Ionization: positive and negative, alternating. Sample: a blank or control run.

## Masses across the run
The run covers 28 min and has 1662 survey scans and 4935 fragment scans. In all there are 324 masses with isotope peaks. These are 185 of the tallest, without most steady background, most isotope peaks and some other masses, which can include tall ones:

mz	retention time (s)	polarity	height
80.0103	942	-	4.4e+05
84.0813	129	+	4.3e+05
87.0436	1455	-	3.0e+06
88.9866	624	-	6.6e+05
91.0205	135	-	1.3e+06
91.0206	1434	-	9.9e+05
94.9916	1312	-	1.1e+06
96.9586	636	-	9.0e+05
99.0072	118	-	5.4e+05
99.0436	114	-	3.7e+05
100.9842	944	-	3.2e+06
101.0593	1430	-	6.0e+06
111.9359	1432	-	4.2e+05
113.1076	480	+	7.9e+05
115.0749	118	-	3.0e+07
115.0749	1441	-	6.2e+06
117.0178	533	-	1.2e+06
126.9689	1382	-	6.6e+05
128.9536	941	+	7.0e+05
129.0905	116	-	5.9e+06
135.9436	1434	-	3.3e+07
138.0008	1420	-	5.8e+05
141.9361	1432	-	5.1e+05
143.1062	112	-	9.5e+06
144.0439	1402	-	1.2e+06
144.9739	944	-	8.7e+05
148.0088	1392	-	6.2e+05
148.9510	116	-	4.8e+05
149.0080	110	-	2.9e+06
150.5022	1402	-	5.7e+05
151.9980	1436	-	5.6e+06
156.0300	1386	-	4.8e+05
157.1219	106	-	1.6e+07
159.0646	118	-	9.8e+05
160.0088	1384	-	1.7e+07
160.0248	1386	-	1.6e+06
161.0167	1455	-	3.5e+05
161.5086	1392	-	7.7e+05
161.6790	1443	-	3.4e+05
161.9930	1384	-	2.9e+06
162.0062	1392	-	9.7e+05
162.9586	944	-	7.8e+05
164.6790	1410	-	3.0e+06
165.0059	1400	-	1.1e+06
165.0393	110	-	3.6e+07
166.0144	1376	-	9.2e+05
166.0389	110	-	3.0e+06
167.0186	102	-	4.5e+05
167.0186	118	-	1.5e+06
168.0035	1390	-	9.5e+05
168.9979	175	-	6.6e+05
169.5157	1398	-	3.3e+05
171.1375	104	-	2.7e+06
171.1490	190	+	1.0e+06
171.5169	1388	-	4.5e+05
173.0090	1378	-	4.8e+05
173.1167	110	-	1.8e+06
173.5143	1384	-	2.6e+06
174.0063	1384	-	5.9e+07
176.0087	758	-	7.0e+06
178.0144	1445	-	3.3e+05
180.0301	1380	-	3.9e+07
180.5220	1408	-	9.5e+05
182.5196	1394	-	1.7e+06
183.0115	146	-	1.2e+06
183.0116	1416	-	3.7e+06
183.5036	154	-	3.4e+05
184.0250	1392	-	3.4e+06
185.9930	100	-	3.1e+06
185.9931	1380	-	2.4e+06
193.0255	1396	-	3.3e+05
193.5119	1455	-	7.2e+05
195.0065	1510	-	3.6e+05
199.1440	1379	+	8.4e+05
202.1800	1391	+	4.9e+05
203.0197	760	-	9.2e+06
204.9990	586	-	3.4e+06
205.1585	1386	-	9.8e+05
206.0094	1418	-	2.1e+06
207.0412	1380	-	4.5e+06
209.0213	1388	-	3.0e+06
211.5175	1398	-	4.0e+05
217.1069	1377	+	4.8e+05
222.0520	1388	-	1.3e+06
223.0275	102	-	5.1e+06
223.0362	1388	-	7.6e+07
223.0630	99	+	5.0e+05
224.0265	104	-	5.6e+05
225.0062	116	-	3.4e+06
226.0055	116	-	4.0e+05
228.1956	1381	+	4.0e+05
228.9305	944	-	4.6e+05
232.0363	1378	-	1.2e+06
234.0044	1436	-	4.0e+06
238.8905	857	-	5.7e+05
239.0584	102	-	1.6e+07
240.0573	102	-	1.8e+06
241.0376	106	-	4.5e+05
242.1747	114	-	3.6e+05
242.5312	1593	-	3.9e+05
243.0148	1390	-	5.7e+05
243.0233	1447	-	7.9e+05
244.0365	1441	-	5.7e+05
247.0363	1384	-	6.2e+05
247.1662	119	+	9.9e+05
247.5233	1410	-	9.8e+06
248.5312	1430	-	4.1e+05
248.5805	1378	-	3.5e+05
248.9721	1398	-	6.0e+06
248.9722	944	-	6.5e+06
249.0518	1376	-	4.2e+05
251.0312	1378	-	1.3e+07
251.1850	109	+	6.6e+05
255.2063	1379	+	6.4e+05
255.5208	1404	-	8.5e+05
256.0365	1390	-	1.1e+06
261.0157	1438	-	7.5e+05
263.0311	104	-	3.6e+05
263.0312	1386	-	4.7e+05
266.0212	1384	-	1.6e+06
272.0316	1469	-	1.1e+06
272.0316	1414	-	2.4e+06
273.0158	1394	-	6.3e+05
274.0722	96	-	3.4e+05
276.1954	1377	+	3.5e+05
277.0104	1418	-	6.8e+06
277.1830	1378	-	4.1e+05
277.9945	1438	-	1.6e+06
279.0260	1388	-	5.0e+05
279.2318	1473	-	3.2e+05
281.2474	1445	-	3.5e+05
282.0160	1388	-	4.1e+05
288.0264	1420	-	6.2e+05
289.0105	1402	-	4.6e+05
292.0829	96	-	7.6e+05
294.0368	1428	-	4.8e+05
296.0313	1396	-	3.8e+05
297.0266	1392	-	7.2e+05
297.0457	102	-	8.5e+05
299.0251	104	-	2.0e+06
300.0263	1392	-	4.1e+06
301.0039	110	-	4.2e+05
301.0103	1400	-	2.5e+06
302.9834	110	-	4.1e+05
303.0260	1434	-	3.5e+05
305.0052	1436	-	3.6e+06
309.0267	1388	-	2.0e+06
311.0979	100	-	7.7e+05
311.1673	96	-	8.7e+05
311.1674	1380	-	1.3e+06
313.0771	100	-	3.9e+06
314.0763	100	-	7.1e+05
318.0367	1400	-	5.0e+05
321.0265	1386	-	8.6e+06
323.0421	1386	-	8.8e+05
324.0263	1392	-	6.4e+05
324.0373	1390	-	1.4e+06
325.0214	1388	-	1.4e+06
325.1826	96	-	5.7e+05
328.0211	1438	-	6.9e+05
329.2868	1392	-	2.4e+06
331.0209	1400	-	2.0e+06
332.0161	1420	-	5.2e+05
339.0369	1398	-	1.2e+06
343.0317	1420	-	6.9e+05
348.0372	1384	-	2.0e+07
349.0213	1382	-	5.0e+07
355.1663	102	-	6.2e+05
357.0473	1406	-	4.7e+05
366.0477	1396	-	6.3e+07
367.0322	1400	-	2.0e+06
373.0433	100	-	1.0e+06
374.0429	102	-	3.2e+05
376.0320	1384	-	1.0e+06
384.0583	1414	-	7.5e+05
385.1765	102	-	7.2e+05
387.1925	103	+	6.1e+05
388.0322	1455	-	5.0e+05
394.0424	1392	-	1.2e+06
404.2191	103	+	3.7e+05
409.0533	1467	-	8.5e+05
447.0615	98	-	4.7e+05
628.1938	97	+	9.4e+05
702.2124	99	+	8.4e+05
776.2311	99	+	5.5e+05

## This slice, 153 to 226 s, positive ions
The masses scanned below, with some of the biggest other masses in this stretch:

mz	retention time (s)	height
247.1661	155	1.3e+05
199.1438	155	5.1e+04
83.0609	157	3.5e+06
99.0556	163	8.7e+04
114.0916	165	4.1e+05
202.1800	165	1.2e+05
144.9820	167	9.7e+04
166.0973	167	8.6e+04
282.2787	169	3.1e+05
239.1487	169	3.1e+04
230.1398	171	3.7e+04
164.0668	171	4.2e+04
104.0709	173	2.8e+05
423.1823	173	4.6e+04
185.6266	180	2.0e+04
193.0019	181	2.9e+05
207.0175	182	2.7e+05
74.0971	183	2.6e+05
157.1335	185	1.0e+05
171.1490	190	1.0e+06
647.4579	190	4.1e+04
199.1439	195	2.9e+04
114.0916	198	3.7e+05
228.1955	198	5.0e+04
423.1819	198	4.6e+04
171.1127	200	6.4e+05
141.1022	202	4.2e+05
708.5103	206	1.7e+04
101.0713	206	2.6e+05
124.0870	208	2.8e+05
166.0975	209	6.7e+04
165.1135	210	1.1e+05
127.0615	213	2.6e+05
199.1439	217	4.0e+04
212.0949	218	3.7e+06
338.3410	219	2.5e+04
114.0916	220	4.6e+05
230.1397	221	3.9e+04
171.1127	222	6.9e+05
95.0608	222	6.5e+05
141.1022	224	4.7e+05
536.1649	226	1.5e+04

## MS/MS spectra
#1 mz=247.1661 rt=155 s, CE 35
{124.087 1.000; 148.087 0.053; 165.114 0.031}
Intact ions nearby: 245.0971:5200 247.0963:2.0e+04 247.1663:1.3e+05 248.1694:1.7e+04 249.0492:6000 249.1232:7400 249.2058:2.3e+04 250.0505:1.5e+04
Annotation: Ion formula probably C12H19N6+. This scan alone may not settle the call.
Peaks:
  124.087 C6H10N3+ (loss of C6H9N3)
  148.087 C8H10N3+ (loss of C4H9N3)

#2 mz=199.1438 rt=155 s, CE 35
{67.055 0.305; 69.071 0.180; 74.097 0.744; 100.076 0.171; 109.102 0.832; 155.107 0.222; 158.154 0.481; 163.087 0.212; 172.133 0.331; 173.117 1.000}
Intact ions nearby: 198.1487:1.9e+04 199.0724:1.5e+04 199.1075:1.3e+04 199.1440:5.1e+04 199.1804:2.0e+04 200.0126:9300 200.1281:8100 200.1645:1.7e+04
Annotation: Composition C10H19N2O2+; not identified further. The spectrum may be mixed.
Peaks:
  67.055 C5H7+ (loss of C5H12N2O2)
  69.071 C5H9+ (loss of C5H10N2O2)
  74.097 C4H12N+ (loss of C6H7NO2)
  100.076 C5H10NO+ (loss of C5H9NO)
  109.102 C8H13+ (loss of C2H6N2O2)
  155.107 C9H15O2+ (loss of CH4N2)
  172.133 C9H18NO2+ (loss of HCN)

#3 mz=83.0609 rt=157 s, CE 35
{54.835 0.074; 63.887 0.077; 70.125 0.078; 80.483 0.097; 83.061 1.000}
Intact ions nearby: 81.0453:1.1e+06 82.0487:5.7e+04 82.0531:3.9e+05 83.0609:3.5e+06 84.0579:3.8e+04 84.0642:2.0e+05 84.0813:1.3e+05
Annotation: Ion formula probably C4H7N2+. This ion alone may not settle the call.

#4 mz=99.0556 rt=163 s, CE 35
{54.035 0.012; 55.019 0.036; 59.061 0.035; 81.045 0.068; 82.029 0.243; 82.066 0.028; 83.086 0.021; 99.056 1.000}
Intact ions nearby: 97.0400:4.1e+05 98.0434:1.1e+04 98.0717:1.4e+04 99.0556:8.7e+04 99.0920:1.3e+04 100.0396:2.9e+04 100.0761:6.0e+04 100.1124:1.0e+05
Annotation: Ion C4H7N2O+, likely [M+H]+ of C4H6N2O; structure open.
Peaks:
  54.035 C3H4N+ (loss of CH3NO)
  55.019 C3H3O+ (loss of CH4N2)
  81.045 C4H5N2+ (loss of H2O)
  82.029 C4H4NO+ (loss of NH3)
  99.056 C4H7N2O+ precursor

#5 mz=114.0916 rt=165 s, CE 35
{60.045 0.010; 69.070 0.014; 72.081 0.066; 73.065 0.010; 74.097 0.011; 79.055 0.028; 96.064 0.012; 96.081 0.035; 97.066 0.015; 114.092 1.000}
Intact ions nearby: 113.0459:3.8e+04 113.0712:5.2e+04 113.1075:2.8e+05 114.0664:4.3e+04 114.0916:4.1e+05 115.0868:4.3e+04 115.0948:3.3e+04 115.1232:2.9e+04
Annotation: Composition C6H12NO+; not identified further.
Peaks:
  60.045 C2H6NO+ (loss of C4H6)
  69.070 C5H9+ (loss of CH3NO)
  72.081 C4H10N+ (loss of C2H2O)
  73.065 C4H9O+ (loss of C2H3N)
  79.055 C6H7+ (loss of H2O + NH3)
  96.081 C6H10N+ (loss of H2O)
  97.066 C6H9O+ (loss of NH3)
  114.092 C6H12NO+ precursor

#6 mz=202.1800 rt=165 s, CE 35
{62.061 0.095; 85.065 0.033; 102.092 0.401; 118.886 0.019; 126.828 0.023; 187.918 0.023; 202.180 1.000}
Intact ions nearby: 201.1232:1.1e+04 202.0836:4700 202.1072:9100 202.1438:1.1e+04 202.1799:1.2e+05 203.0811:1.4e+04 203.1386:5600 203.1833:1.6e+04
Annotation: Tentatively 4-Hydroxy-1-(2-hydroxyethyl)-2,2,6,6-tetramethylpiperidine, CC1(C)CC(O)CC(C)(C)N1CCO or a related isomer (C11H23NO2, [M+H]+). Likely class: Piperidines.
Peaks:
  62.061 C2H8NO+ (loss of C9H16O)
  85.065 C5H9O+ (loss of C6H15NO)
  102.092 C5H12NO+ (loss of C6H12O)
  202.180 C11H24NO2+ precursor
Possible structures for C11H23NO2 [M+H]+ (probability):
  4-Hydroxy-1-(2-hydroxyethyl)-2,2,6,6-tetramethylpiperidine, CC1(C)CC(O)CC(C)(C)N1CCO 39%
  1-(2-hydroxyethyl)-2,2,5,6-tetramethylpiperidin-4-ol, CC1C(O)CC(C)(C)N(CCO)C1C 4%
  1-(2-hydroxyethyl)-2,2,5,5-tetramethylpiperidin-4-ol, CC1(C)CN(CCO)C(C)(C)CC1O 4%
  not listed 53%

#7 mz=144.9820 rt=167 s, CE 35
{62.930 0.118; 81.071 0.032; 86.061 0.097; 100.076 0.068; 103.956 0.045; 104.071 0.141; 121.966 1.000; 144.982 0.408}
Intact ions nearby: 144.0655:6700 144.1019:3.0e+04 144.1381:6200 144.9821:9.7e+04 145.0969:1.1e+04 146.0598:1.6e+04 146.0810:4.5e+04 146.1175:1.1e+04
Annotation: Reads as inorganic or metal-containing ion.

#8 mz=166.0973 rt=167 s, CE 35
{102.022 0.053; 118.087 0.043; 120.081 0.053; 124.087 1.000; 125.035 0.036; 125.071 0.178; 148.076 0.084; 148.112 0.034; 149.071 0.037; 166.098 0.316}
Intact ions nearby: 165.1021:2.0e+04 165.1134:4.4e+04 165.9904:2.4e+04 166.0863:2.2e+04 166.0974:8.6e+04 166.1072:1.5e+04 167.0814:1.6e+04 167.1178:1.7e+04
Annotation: Ion C8H12N3O+, likely [M+H]+ of C8H11N3O; structure open.
Peaks:
  124.087 C6H10N3+ (loss of C2H2O)
  125.071 C6H9N2O+ (loss of C2H3N)
  166.098 C8H12N3O+ precursor

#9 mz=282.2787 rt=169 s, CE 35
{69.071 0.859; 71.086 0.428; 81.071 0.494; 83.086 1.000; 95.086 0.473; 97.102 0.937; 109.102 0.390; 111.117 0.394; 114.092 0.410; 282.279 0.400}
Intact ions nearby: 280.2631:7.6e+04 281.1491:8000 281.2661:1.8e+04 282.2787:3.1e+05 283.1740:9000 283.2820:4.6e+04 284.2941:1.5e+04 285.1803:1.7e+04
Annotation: Ion formula probably C18H36NO+. This scan alone may not settle the call.
Peaks:
  69.071 C5H9+
  71.086 C5H11+
  81.071 C6H9+
  83.086 C6H11+ (loss of C12H25NO)
  95.086 C7H11+ (loss of C11H25NO)
  97.102 C7H13+ (loss of C11H23NO)
  109.102 C8H13+ (loss of C10H23NO)
  111.117 C8H15+ (loss of C10H21NO)
  114.092 C6H12NO+ (loss of C12H24)
  282.279 C18H36NO+ precursor

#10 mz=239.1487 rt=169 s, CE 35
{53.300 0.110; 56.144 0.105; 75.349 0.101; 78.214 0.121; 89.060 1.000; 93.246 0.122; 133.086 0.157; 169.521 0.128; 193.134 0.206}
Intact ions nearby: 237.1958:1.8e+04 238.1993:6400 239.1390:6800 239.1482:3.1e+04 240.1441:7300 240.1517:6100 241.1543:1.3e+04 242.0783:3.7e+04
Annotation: [M+H]+ of C10H22O6; best candidate, uncertain: pentaethylene glycol, OCCOCCOCCOCCOCCO.
Peaks:
  89.060 C4H9O2+ (loss of C6H14O4)
  133.086 C6H13O3+ (loss of C4H10O3)
Possible structures for C10H22O6 [M+H]+ (probability):
  pentaethylene glycol, OCCOCCOCCOCCOCCO 54%
  not listed 46%

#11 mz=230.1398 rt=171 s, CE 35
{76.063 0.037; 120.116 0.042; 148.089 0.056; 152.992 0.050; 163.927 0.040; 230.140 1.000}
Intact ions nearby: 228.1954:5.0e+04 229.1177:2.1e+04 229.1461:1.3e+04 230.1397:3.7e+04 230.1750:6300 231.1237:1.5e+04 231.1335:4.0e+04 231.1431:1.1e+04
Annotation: Ion formula probably C12H16N5+. This ion alone may not settle the call.

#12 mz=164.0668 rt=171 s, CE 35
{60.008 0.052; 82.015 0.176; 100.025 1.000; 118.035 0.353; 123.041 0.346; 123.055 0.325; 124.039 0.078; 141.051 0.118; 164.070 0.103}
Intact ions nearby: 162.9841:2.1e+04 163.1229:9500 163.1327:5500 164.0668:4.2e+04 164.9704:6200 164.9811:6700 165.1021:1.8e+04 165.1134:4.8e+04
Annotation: Likely magnesium adduct ion: MgC6H10N3O+.

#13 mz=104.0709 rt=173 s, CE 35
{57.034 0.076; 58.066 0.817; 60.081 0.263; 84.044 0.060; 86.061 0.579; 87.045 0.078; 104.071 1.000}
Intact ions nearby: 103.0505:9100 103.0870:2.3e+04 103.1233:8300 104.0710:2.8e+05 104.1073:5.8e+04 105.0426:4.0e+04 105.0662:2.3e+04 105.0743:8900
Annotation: Tentatively 3-aminoisobutanoic acid, CC(CN)C(=O)O or a related isomer (C4H9NO2, [M+H]+).
Peaks:
  57.034 C3H5O+ (loss of CH5NO)
  58.066 C3H8N+ (loss of CH2O2)
  60.081 C3H10N+ (loss of CO2)
  86.061 C4H8NO+ (loss of H2O)
  87.045 C4H7O2+ (loss of NH3)
  104.071 C4H10NO2+ precursor
Possible structures for C4H9NO2 [M+H]+ (probability):
  3-aminoisobutanoic acid, CC(CN)C(=O)O 34%
  not listed 66%

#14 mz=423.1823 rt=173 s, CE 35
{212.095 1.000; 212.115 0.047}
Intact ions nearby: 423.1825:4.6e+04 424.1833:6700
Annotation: Composition C14H35N2O8S2+; not identified further. This ion alone may not settle the call.
Peaks:
  212.115 C7H18NO6+

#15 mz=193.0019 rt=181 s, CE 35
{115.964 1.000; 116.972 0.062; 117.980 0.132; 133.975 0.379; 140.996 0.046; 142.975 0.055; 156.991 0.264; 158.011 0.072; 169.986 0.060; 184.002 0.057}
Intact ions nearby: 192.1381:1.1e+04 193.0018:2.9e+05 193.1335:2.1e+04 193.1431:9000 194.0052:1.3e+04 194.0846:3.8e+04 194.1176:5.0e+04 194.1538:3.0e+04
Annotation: Reads as inorganic or metal-containing ion.

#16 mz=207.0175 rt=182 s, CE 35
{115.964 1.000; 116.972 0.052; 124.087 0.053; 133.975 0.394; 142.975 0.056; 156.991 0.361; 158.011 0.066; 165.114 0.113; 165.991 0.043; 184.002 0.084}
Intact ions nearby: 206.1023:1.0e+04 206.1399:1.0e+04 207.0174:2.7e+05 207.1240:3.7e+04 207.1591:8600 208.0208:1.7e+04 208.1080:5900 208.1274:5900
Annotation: Reads as inorganic or metal-containing ion.

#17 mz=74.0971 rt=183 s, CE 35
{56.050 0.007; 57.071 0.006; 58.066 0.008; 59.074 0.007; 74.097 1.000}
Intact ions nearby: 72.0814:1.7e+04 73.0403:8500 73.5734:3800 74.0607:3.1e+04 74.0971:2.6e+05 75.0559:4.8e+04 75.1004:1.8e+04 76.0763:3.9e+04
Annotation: Composition C4H12N+; not identified further.
Peaks:
  57.071 C4H9+ (loss of NH3)
  58.066 C3H8N+ (loss of CH4)
  74.097 C4H12N+ precursor

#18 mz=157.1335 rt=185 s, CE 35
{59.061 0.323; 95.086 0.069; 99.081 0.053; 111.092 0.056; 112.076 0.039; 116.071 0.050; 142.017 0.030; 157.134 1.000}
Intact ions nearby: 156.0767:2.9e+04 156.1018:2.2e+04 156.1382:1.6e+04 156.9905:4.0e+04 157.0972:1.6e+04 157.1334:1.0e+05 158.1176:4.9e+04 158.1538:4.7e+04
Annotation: Ion C8H17N2O+, likely [M+H]+ of C8H16N2O; structure open.
Peaks:
  59.061 C2H7N2+ (loss of C6H10O)
  95.086 C7H11+ (loss of CH6N2O)
  99.081 C6H11O+ (loss of C2H6N2)
  111.092 C6H11N2+ (loss of C2H6O)
  112.076 C6H10NO+ (loss of C2H7N)
  157.134 C8H17N2O+ precursor

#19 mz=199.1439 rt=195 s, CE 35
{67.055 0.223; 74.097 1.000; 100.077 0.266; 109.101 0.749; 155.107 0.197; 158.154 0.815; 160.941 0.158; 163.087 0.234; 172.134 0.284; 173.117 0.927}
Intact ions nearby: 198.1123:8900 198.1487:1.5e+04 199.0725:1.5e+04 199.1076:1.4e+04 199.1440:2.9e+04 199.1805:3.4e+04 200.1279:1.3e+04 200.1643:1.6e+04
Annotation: Composition C10H19N2O2+; not identified further.
Peaks:
  67.055 C5H7+ (loss of C5H12N2O2)
  74.097 C4H12N+ (loss of C6H7NO2)
  100.077 C5H10NO+ (loss of C5H9NO)
  109.101 C8H13+ (loss of C2H6N2O2)
  155.107 C9H15O2+ (loss of CH4N2)
  172.134 C9H18NO2+ (loss of HCN)

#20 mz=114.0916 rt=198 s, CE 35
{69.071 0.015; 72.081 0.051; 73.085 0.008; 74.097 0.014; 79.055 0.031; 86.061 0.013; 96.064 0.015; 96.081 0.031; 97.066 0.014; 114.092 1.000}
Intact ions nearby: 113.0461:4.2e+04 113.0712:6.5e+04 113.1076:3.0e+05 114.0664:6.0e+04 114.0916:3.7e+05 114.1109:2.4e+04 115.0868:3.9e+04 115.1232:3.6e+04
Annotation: Composition C6H12NO+; not identified further.
Peaks:
  69.071 C5H9+ (loss of CH3NO)
  72.081 C4H10N+ (loss of C2H2O)
  79.055 C6H7+ (loss of H2O + NH3)
  86.061 C4H8NO+ (loss of C2H4)
  96.081 C6H10N+ (loss of H2O)
  97.066 C6H9O+ (loss of NH3)
  114.092 C6H12NO+ precursor

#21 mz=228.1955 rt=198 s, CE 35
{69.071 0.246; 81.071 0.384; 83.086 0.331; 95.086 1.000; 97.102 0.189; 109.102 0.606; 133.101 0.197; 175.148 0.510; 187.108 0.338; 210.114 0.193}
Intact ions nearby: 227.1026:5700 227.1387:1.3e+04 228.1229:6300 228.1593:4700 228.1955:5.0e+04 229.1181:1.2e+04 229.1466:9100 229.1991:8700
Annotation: Composition C13H26NO2+; not identified further.
Peaks:
  69.071 C5H9+ (loss of C8H17NO2)
  81.071 C6H9+ (loss of C7H17NO2)
  83.086 C6H11+ (loss of C7H15NO2)
  95.086 C7H11+ (loss of C6H15NO2)
  97.102 C7H13+ (loss of C6H13NO2)
  109.102 C8H13+ (loss of C5H13NO2)
  133.101 C10H13+
  175.148 C13H19+ (loss of 2 H2O + NH3)

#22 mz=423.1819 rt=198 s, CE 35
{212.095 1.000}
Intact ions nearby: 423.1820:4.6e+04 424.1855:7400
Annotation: Composition C14H35N2O8S2+; not identified further. This ion alone may not settle the call.

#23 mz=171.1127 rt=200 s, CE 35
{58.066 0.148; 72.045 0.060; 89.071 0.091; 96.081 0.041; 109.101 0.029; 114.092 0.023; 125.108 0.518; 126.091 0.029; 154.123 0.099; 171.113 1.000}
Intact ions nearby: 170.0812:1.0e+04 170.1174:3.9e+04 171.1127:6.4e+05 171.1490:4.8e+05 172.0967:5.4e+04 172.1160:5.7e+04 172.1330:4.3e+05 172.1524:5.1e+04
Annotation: Composition C8H15N2O2+; not identified further.
Peaks:
  58.066 C3H8N+ (loss of C5H7NO2)
  72.045 C3H6NO+ (loss of C5H9NO)
  89.071 C3H9N2O+ (loss of C5H6O)
  96.081 C6H10N+ (loss of C2H5NO2)
  114.092 C6H12NO+ (loss of C2H3NO)
  125.108 C7H13N2+ (loss of CH2O2)
  126.091 C7H12NO+ (loss of CH3NO)
  171.113 C8H15N2O2+ precursor

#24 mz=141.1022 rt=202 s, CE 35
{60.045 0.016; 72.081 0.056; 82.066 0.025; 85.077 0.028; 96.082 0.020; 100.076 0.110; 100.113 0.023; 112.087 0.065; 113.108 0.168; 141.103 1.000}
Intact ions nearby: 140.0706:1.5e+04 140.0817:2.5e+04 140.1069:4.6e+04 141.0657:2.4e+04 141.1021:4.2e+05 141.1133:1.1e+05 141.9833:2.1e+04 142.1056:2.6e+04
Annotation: Composition C7H13N2O+; not identified further.
Peaks:
  60.045 C2H6NO+ (loss of C5H7N)
  72.081 C4H10N+ (loss of C3H3NO)
  82.066 C5H8N+ (loss of C2H5NO)
  85.077 C4H9N2+ (loss of C3H4O)
  96.082 C6H10N+ (loss of CH3NO)
  100.076 C5H10NO+ (loss of C2H3N)
  113.108 C6H13N2+ (loss of CO)
  141.103 C7H13N2O+ precursor

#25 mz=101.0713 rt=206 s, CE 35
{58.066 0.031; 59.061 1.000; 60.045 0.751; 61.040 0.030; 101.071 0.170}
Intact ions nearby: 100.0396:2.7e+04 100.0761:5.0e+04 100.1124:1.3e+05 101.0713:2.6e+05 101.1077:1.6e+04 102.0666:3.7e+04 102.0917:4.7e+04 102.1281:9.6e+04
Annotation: Composition C4H9N2O+; not identified further.
Peaks:
  59.061 C2H7N2+ (loss of C2H2O)
  60.045 C2H6NO+ (loss of C2H3N)
  101.071 C4H9N2O+ precursor

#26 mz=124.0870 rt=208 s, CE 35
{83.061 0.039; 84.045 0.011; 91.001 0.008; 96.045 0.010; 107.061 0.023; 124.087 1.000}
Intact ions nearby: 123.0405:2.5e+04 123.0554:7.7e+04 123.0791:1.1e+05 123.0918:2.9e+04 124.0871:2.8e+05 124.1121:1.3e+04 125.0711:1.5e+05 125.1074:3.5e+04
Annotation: Composition C6H10N3+; not identified further.
Peaks:
  83.061 C4H7N2+ (loss of C2H3N)
  107.061 C6H7N2+ (loss of NH3)
  124.087 C6H10N3+ precursor

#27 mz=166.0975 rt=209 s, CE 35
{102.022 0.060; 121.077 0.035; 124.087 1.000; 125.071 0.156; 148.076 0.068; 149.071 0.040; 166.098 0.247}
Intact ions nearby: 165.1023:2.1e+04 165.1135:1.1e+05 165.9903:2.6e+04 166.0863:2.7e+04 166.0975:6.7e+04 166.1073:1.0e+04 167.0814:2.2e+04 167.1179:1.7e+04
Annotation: Ion C8H12N3O+, likely [M+H]+ of C8H11N3O; structure open. Likely class: Organonitrogen compounds.
Peaks:
  124.087 C6H10N3+ (loss of C2H2O)
  125.071 C6H9N2O+ (loss of C2H3N)
  149.071 C8H9N2O+ (loss of NH3)
  166.098 C8H12N3O+ precursor
Possible structures for C8H11N3O [M+H]+ (probability):
  N-(2,5-dimethylpyrimidin-4-yl)acetamide, CC(=O)Nc1nc(C)ncc1C (in silico) 8%
  N-(2,6-dimethylpyrimidin-4-yl)acetamide, CC(=O)Nc1cc(C)nc(C)n1 (in silico) 6%
  N-(4,6-dimethylpyrimidin-2-yl)acetamide, CC(=O)Nc1nc(C)cc(C)n1 6%
  not listed 80%

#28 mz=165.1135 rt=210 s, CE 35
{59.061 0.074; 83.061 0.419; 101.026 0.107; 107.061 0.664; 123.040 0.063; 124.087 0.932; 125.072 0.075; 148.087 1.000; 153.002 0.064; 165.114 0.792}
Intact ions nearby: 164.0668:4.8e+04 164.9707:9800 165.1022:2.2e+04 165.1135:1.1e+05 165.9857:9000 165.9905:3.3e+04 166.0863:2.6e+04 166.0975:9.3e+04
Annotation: Composition C8H13N4+; not identified further.
Peaks:
  59.061 C2H7N2+ (loss of C6H6N2)
  83.061 C4H7N2+ (loss of C4H6N2)
  107.061 C6H7N2+ (loss of C2H6N2)
  124.087 C6H10N3+ (loss of C2H3N)
  148.087 C8H10N3+ (loss of NH3)
  165.114 C8H13N4+ precursor

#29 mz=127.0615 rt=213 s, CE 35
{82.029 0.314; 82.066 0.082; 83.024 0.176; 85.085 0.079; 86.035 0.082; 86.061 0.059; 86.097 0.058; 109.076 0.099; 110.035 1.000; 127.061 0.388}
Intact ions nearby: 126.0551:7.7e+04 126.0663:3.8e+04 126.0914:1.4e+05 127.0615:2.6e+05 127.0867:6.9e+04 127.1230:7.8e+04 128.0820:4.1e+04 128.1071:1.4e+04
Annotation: Ion C4H7N4O+, likely [M+H]+ of C4H6N4O; structure open.
Peaks:
  83.024 C3H3N2O+ (loss of CH4N2)
  110.035 C4H4N3O+ (loss of NH3)
  127.061 C4H7N4O+ precursor
Possible structures for C4H6N4O [M+H]+ (probability):
  5-Aminoimidazole-4-carboxamide, NC(=O)c1nc[nH]c1N 18%
  not listed 82%

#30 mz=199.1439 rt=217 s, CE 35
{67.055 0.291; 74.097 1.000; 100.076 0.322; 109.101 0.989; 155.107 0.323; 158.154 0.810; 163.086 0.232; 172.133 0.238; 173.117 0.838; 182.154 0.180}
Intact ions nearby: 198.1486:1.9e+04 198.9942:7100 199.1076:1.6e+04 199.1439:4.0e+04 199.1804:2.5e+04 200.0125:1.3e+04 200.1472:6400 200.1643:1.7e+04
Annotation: Composition C10H19N2O2+; not identified further.
Peaks:
  67.055 C5H7+ (loss of C5H12N2O2)
  74.097 C4H12N+ (loss of C6H7NO2)
  100.076 C5H10NO+ (loss of C5H9NO)
  109.101 C8H13+ (loss of C2H6N2O2)
  155.107 C9H15O2+ (loss of CH4N2)
  172.133 C9H18NO2+ (loss of HCN)

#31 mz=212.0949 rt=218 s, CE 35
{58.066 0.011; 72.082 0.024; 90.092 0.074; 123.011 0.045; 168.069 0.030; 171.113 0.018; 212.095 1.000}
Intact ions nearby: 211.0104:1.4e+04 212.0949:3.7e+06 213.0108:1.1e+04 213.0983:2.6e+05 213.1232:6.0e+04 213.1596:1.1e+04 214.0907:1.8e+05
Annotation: Composition C7H18NO4S+; not identified further.
Peaks:
  58.066 C3H8N+ (loss of C4H10O4S)
  72.082 C4H10N+ (loss of C3H8O4S)
  90.092 C4H12NO+ (loss of C3H6O3S)
  123.011 C3H7O3S+ (loss of C4H11NO)
  168.069 C5H14NO3S+ (loss of C2H4O)
  212.095 C7H18NO4S+ precursor

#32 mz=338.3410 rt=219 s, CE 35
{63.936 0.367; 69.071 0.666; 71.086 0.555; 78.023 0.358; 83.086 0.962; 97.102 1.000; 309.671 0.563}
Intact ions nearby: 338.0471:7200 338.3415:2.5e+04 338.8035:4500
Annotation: Ion formula probably C22H44NO+.
Peaks:
  69.071 C5H9+
  71.086 C5H11+
  83.086 C6H11+
  97.102 C7H13+

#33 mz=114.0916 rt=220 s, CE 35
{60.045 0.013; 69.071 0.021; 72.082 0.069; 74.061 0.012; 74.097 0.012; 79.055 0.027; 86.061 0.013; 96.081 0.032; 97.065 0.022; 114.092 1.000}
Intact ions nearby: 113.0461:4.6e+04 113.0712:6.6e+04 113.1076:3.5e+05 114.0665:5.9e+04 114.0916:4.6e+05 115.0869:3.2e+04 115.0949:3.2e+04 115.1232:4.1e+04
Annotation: Composition C6H12NO+; not identified further.
Peaks:
  60.045 C2H6NO+ (loss of C4H6)
  69.071 C5H9+ (loss of CH3NO)
  72.082 C4H10N+ (loss of C2H2O)
  74.061 C3H8NO+ (loss of C3H4)
  79.055 C6H7+ (loss of H2O + NH3)
  86.061 C4H8NO+ (loss of C2H4)
  96.081 C6H10N+ (loss of H2O)
  97.065 C6H9O+ (loss of NH3)
  114.092 C6H12NO+ precursor

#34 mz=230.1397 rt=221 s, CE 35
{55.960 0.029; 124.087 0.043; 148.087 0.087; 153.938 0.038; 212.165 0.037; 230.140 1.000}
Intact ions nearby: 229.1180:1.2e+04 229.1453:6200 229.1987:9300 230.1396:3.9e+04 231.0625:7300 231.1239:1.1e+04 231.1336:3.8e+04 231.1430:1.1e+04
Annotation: Ion formula probably C12H16N5+. This ion alone may not settle the call.
Peaks:
  124.087 C6H10N3+ (loss of C6H6N2)
  148.087 C8H10N3+ (loss of C4H6N2)
  230.140 C12H16N5+ precursor

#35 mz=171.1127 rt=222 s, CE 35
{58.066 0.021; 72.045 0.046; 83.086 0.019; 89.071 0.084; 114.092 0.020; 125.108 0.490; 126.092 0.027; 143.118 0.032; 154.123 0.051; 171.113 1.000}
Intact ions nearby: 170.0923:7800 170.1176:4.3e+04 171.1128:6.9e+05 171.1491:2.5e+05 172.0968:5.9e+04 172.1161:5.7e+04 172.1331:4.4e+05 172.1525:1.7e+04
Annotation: Composition C8H15N2O2+; not identified further.
Peaks:
  58.066 C3H8N+ (loss of C5H7NO2)
  72.045 C3H6NO+ (loss of C5H9NO)
  89.071 C3H9N2O+ (loss of C5H6O)
  114.092 C6H12NO+ (loss of C2H3NO)
  125.108 C7H13N2+ (loss of CH2O2)
  126.092 C7H12NO+ (loss of CH3NO)
  143.118 C7H15N2O+ (loss of CO)
  171.113 C8H15N2O2+ precursor
Possible structures for C8H14N2O2 [M+H]+ (probability):
  2-methyl-5-propan-2-yl-2,5-dihydropyrazine-3,6-diol, CC1N=C(O)C(C(C)C)N=C1O 10%
  1,5-diazecane-2,6-dione, O=C1CCCCNC(=O)CCN1 5%
  not listed 85%

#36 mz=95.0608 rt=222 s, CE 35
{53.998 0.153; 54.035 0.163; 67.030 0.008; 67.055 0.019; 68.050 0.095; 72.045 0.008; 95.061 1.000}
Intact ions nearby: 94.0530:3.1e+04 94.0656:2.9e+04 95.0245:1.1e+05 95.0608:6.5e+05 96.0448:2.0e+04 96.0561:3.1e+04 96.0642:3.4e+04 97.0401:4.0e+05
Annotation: Composition C5H7N2+; not identified further.
Peaks:
  54.035 C3H4N+ (loss of C2H3N)
  67.030 C3H3N2+ (loss of C2H4)
  68.050 C4H6N+ (loss of HCN)
  95.061 C5H7N2+ precursor

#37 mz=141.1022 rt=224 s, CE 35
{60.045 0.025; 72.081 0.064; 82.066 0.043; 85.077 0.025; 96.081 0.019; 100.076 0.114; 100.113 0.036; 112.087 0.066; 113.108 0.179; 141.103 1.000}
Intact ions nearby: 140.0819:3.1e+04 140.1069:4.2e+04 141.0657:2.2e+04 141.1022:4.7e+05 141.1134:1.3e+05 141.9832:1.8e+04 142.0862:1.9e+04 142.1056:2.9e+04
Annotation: Composition C7H13N2O+; not identified further.
Peaks:
  60.045 C2H6NO+ (loss of C5H7N)
  72.081 C4H10N+ (loss of C3H3NO)
  82.066 C5H8N+ (loss of C2H5NO)
  85.077 C4H9N2+ (loss of C3H4O)
  96.081 C6H10N+ (loss of CH3NO)
  100.076 C5H10NO+ (loss of C2H3N)
  113.108 C6H13N2+ (loss of CO)
  141.103 C7H13N2O+ precursor

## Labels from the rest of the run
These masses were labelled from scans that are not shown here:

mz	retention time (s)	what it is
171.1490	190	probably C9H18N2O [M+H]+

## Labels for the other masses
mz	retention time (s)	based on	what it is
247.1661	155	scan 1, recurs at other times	tentatively C12H19N6+ (perhaps background, or a peak's tail)
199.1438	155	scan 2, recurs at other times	C10H19N2O2+ (the spectrum may be mixed) (perhaps background, or a peak's tail)
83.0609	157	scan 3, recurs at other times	tentatively C4H7N2+ (perhaps background, or a peak's tail)
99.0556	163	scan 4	probably C4H6N2O [M+H]+
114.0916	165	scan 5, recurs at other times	C6H12NO+ (perhaps background, or a peak's tail)
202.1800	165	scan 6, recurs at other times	tentatively 4-Hydroxy-1-(2-hydroxyethyl)-2,2,6,6-tetramethylpiperidine or an isomer, C11H23NO2 [M+H]+, usually a lab contaminant (perhaps background, or a peak's tail)
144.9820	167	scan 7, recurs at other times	probably an inorganic or metal-containing ion (perhaps background, or a peak's tail)
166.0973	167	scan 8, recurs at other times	probably C8H11N3O [M+H]+ (perhaps background, or a peak's tail)
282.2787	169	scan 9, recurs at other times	tentatively C18H36NO+ (perhaps background, or a peak's tail)
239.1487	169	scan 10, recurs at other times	tentatively pentaethylene glycol, C10H22O6 [M+H]+, usually a lab contaminant (perhaps background, or a peak's tail)
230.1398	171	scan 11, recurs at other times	tentatively C12H16N5+ (perhaps background, or a peak's tail)
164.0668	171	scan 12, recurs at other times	probably a magnesium adduct ion (perhaps background, or a peak's tail)
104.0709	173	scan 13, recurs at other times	tentatively 3-aminoisobutanoic acid or an isomer, C4H9NO2 [M+H]+ (perhaps background, or a peak's tail)
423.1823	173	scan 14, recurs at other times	probably C14H35N2O8S2+ (perhaps background, or a peak's tail)
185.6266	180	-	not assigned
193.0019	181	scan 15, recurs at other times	probably an inorganic or metal-containing ion (perhaps background, or a peak's tail)
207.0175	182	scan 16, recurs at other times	probably an inorganic or metal-containing ion (perhaps background, or a peak's tail)
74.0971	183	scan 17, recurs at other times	C4H12N+ (perhaps background, or a peak's tail)
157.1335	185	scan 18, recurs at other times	probably C8H16N2O [M+H]+ (perhaps background, or a peak's tail)
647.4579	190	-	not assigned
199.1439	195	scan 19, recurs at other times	C10H19N2O2+ (perhaps background, or a peak's tail)
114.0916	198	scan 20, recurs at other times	C6H12NO+ (perhaps background, or a peak's tail)
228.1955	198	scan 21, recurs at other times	C13H26NO2+ (perhaps background, or a peak's tail)
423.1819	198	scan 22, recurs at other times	probably C14H35N2O8S2+ (perhaps background, or a peak's tail)
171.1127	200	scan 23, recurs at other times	C8H15N2O2+ (perhaps background, or a peak's tail)
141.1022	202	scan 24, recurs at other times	C7H13N2O+ (perhaps background, or a peak's tail)
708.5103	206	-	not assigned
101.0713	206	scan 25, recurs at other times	C4H9N2O+ (perhaps background, or a peak's tail)
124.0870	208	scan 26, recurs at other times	C6H10N3+ (perhaps background, or a peak's tail)
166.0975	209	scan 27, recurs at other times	probably C8H11N3O [M+H]+ (perhaps background, or a peak's tail)
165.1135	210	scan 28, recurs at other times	C8H13N4+ (perhaps background, or a peak's tail)
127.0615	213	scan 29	probably C4H6N4O [M+H]+
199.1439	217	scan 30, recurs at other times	C10H19N2O2+ (perhaps background, or a peak's tail)
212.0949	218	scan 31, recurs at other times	C7H18NO4S+ (perhaps background, or a peak's tail)
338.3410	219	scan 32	tentatively C22H44NO+
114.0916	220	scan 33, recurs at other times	C6H12NO+ (perhaps background, or a peak's tail)
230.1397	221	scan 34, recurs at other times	tentatively C12H16N5+ (perhaps background, or a peak's tail)
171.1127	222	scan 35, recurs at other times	C8H15N2O2+ (perhaps background, or a peak's tail)
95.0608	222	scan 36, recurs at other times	C5H7N2+ (perhaps background, or a peak's tail)
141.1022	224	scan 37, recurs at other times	C7H13N2O+ (perhaps background, or a peak's tail)
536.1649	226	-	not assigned